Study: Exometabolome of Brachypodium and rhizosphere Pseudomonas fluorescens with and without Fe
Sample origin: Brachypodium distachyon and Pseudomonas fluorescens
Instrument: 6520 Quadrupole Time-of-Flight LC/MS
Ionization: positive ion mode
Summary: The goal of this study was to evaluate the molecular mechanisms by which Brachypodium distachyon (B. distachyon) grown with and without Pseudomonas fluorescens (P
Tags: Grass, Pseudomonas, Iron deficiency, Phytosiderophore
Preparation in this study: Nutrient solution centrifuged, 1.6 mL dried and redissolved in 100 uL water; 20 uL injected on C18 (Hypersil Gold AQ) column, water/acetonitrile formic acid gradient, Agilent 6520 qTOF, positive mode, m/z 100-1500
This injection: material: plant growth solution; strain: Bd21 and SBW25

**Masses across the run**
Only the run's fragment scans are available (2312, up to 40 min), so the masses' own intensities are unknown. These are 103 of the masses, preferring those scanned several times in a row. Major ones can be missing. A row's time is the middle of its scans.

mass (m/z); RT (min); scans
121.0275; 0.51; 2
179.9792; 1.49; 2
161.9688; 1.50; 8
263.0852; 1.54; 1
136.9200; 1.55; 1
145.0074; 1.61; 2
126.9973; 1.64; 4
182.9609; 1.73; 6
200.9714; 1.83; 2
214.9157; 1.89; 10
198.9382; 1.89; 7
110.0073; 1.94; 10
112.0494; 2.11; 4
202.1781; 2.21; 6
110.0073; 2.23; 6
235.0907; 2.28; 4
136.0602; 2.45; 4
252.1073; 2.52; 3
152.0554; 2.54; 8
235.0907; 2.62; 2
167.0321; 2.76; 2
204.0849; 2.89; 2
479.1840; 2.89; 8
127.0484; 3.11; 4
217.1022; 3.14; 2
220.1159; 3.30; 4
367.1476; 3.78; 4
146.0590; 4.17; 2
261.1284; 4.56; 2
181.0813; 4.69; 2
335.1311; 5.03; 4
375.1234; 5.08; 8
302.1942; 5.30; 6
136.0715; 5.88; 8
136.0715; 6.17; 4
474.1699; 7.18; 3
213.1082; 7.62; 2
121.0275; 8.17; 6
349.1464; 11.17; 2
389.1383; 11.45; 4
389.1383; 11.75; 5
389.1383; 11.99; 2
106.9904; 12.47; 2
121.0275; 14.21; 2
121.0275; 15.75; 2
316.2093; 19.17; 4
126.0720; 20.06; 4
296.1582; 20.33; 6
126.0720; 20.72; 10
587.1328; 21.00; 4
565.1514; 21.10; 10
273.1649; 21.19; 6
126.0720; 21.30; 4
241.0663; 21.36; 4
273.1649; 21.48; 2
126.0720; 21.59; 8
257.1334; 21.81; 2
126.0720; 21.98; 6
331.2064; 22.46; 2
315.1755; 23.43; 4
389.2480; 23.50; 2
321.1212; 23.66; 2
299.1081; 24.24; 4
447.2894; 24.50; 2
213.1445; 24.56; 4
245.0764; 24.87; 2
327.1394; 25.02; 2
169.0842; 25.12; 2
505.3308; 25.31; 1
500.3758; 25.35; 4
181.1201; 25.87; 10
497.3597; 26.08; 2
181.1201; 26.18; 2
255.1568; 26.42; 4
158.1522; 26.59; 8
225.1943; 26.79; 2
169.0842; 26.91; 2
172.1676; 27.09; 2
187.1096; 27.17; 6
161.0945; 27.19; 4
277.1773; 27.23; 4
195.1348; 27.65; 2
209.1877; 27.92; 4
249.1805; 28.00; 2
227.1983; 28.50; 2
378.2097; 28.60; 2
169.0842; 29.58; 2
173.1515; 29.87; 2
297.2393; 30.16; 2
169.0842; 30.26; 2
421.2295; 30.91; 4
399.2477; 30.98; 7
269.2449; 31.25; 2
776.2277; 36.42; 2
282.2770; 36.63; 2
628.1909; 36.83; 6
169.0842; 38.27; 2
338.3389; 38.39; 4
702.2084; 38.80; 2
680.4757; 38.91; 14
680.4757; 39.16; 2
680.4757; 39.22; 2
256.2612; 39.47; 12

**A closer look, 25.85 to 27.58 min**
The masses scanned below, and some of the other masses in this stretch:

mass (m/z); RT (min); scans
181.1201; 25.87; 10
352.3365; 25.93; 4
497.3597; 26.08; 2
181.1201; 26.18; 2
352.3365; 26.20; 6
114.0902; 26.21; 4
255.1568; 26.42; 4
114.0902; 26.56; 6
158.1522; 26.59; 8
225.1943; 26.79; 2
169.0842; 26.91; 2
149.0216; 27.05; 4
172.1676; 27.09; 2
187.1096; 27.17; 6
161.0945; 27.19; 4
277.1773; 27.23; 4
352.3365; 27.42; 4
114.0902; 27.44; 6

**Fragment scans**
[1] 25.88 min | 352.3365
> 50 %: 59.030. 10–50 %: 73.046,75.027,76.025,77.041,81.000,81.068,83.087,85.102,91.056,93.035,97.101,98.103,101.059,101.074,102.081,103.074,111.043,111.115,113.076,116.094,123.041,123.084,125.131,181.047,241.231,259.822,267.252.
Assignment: By mass alone: 125.131 C9H17+, 111.115 C8H15+, 101.059 C5H9O2+, 97.101 C7H13+. Formula: undetermined. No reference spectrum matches.

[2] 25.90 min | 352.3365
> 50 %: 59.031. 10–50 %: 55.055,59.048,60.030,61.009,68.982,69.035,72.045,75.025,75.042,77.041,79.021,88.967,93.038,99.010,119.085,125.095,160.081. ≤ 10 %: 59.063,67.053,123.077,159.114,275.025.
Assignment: By mass alone: 119.085 C9H11+, 72.045 C3H6NO+, 55.055 C4H7+. Formula: undetermined. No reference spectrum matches.

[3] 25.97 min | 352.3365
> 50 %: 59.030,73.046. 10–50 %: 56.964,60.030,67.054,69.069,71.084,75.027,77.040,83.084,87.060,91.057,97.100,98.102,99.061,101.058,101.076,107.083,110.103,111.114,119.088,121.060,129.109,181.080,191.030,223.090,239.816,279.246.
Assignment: By mass alone: 97.100 C7H13+, 83.084 C6H11+, 71.084 C5H11+, 69.069 C5H9+, 67.054 C5H7+. Formula: undetermined. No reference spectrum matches.

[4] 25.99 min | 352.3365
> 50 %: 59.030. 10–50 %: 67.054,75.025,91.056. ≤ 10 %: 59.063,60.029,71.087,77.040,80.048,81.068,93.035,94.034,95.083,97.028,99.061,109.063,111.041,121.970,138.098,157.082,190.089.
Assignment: By mass alone: 97.028 C5H5O2+, 80.048 C5H6N+, 67.054 C5H7+. Formula: undetermined. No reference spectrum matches.

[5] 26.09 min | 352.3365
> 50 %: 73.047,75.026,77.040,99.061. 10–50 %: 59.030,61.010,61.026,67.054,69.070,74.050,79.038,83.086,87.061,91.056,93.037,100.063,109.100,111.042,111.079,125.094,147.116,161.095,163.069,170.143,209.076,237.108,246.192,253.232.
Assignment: By mass alone: 147.116 C11H15+, 109.100 C8H13+, 79.038 C2H7O3+, 69.070 C5H9+, 67.054 C5H7+. Formula: undetermined. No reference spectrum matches.

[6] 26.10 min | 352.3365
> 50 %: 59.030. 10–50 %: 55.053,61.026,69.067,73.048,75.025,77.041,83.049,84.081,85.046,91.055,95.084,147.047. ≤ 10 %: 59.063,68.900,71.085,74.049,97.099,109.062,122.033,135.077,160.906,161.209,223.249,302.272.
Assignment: By mass alone: 95.084 C7H11+, 84.081 C5H10N+, 83.049 C5H7O+, 71.085 C5H11+, 55.053 C4H7+. Formula: undetermined. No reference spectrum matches.

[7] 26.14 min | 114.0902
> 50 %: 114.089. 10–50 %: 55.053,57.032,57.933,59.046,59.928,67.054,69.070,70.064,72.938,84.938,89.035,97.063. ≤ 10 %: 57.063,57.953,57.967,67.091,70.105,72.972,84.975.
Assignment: C6H12NO+; most likely C6H11NO as [M+H]+. No structure assigned.

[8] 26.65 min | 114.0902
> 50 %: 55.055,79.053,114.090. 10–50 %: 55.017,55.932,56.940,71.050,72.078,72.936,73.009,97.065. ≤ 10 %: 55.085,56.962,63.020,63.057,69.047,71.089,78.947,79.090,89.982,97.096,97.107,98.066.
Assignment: Ion formula C6H12NO+; adduct and structure open.
Peak assignments: 114.090 precursor | 97.065 C6H9O+ loss of NH3 | 79.053 C6H7+ loss of H2O + NH3 | 55.055 C4H7+ loss of C2H5NO | 55.017 C3H3O+ loss of C3H9N

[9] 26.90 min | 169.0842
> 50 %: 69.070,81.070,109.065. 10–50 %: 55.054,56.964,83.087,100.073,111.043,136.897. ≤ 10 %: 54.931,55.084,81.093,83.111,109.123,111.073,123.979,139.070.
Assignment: Ion formula C9H13O3+; adduct and structure open.
Possible structures for C9H12O3 [M+H]+ (probability): (6-oxo-1-bicyclo[3.2.0]heptanyl) acetate, CC(=O)OC12CCCC1C(=O)C2: 0.04 | 3-oxatricyclo[3.2.1.02,4]octan-6-yl acetate, CC(=O)OC1CC2CC1C1OC21: 0.04 | (1,4-dimethyl-2-oxocyclopent-3-en-1-yl) acetate, CC(=O)OC1(C)CC(C)=CC1=O: 0.03 | other: 0.89
Peak assignments: 111.043 C6H7O2+ loss of C3H6O | 109.065 C7H9O+ loss of C2H4O2 | 81.070 C6H9+ loss of C3H4O3 | 69.070 C5H9+ | 55.054 C4H7+

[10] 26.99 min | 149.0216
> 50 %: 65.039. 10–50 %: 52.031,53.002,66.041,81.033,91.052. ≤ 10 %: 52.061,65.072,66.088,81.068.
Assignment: Ion formula C8H5O3+; adduct and structure open.
Peak assignments: 65.039 C5H5+ loss of C3O3 | 53.002 C3HO+ loss of C5H4O2

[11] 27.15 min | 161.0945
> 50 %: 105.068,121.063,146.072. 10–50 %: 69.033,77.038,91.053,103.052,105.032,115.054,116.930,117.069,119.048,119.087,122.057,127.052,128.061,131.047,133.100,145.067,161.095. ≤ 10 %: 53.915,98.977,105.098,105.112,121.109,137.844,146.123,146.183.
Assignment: Ion formula C11H13O+; adduct and structure open.
Peak assignments: 161.095 precursor | 146.072 C10H10O+• | 133.100 C10H13+ loss of CO | 128.061 C10H8+• | 121.063 C8H9O+ loss of C3H4 | 119.048 C8H7O+ loss of C3H6 | 117.069 C9H9+ loss of C2H4O | 105.068 C8H9+ loss of C3H4O | 105.032 C7H5O+ loss of C4H8 | 103.052 C8H7+ loss of C3H6O | 91.053 C7H7+ loss of C4H6O | 77.038 C6H5+ loss of C5H8O | 69.033 C4H5O+ loss of C7H8

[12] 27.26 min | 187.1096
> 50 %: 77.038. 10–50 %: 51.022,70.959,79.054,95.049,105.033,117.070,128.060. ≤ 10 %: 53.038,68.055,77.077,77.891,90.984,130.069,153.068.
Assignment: Ion formula probably C13H15O+.
Possible structures for C13H14O [M+H]+ (probability): cyclohexen-1-yl(phenyl)methanone, O=C(C1=CCCCC1)c1ccccc1: 0.10 | (2-methylcyclopenten-1-yl)-phenylmethanone, CC1=C(C(=O)c2ccccc2)CCC1: 0.03 | other: 0.87
Peak assignments: 153.068 C12H9+ | 128.060 C10H8+• | 117.070 C9H9+ loss of C4H6O | 105.033 C7H5O+ loss of C6H10 | 95.049 C6H7O+ loss of C7H8 | 79.054 C6H7+ | 77.038 C6H5+ | 53.038 C4H5+ | 51.022 C4H3+

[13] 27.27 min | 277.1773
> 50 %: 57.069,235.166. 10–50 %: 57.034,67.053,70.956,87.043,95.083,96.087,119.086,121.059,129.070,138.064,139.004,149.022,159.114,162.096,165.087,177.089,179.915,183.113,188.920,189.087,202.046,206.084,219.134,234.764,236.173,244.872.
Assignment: C17H25O3+; most likely C17H24O3 as [M+H]+. No structure assigned. Much of the strong signal is not assigned to this ion.

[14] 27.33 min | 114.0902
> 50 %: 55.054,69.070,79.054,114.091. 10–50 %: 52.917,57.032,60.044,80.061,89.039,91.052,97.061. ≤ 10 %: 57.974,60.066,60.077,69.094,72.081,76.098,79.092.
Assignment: C6H12NO+; most likely C6H11NO as [M+H]+. No structure assigned.
Possible structures for C6H11NO [M+H]+ (probability): 4-methylpent-3-enamide, CC(C)=CCC(N)=O: 0.17 | Caprolactam, OC1=NCCCCC1: 0.17 | 3-methylpent-4-enamide, C=CC(C)CC(N)=O: 0.06 | other: 0.60
Peak assignments: 114.091 precursor | 79.054 C6H7+ loss of H2O + NH3 | 72.081 C4H10N+ loss of C2H2O | 69.070 C5H9+ loss of CH3NO | 60.044 C2H6NO+ loss of C4H6 | 57.032 C3H5O+ loss of C3H7N | 55.054 C4H7+ loss of C2H5NO

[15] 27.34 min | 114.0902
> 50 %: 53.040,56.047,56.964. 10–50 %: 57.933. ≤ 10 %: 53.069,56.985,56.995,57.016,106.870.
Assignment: Ion formula C6H12NO+; adduct and structure open. Much of the strong signal is not assigned to this ion.

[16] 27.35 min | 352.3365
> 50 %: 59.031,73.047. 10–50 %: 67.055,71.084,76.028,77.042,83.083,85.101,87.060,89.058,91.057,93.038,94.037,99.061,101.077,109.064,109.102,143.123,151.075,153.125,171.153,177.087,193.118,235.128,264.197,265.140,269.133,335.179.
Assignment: By mass alone: 109.064 C7H9O+, 85.101 C6H13+, 71.084 C5H11+. Formula: undetermined. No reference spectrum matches.

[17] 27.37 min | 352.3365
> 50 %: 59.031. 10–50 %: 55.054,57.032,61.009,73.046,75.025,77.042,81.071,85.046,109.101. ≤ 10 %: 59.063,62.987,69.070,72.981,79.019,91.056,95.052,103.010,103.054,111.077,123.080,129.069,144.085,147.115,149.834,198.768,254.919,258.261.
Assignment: By mass alone: 147.115 C11H15+, 129.069 C10H9+, 123.080 C8H11O+, 109.101 C8H13+, 103.054 C8H7+, 69.070 C5H9+, 57.032 C3H5O+, 55.054 C4H7+. Formula: undetermined. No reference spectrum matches.

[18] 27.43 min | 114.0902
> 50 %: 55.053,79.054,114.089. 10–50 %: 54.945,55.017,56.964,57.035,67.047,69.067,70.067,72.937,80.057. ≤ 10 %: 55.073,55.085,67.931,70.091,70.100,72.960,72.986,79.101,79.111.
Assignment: Ion formula C6H12NO+; adduct and structure open.

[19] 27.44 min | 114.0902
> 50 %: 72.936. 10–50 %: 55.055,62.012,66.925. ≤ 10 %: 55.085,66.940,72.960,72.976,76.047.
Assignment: Ion formula probably C6H12NO+. Much of the strong signal is not assigned to this ion.

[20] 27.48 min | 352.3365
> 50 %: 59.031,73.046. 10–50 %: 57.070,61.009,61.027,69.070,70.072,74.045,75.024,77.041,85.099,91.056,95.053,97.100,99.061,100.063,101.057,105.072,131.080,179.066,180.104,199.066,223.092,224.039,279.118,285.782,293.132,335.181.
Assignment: By mass alone: 131.080 C5H11N2O2+, 97.100 C7H13+, 69.070 C5H9+, 61.027 C2H5O2+, 57.070 C4H9+. Formula: undetermined. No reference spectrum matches.

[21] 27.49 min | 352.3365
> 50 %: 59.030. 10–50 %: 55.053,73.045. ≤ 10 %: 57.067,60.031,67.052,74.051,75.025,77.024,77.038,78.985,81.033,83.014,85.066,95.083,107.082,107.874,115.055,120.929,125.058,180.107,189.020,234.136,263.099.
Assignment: By mass alone: 77.038 C6H5+, 77.024 C2H5O3+, 55.053 C4H7+. Formula: undetermined. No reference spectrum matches.

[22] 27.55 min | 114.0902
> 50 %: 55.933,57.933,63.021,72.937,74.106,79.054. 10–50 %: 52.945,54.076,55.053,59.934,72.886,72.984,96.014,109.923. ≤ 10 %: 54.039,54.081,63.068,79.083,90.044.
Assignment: Ion formula C6H12NO+; adduct and structure open. Much of the strong signal is not assigned to this ion.

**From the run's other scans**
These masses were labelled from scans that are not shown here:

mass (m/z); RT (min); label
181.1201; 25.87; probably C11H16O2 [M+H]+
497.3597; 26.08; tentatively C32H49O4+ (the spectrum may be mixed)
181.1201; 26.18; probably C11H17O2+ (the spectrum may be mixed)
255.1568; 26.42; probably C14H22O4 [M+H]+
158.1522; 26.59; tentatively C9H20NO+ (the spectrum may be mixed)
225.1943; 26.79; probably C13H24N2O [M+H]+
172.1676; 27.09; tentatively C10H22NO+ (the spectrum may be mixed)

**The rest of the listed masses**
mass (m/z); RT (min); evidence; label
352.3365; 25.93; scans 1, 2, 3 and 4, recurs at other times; unlabelled (perhaps background, or a peak's tail)
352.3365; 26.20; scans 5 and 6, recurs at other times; unlabelled (perhaps background, or a peak's tail)
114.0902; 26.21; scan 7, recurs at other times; probably C6H11NO [M+H]+ (perhaps background, or a peak's tail)
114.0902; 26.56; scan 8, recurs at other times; C6H12NO+ (perhaps background, or a peak's tail)
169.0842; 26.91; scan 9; C9H13O3+
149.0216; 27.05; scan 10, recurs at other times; C8H5O3+ (perhaps background, or a peak's tail)
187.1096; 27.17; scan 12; tentatively C13H15O+
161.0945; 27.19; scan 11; C11H13O+
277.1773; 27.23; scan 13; probably C17H24O3 [M+H]+ (the spectrum may be mixed)
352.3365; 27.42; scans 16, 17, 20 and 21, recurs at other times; unlabelled (perhaps background, or a peak's tail)
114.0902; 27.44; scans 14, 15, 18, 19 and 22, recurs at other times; probably C6H11NO [M+H]+ (perhaps background, or a peak's tail)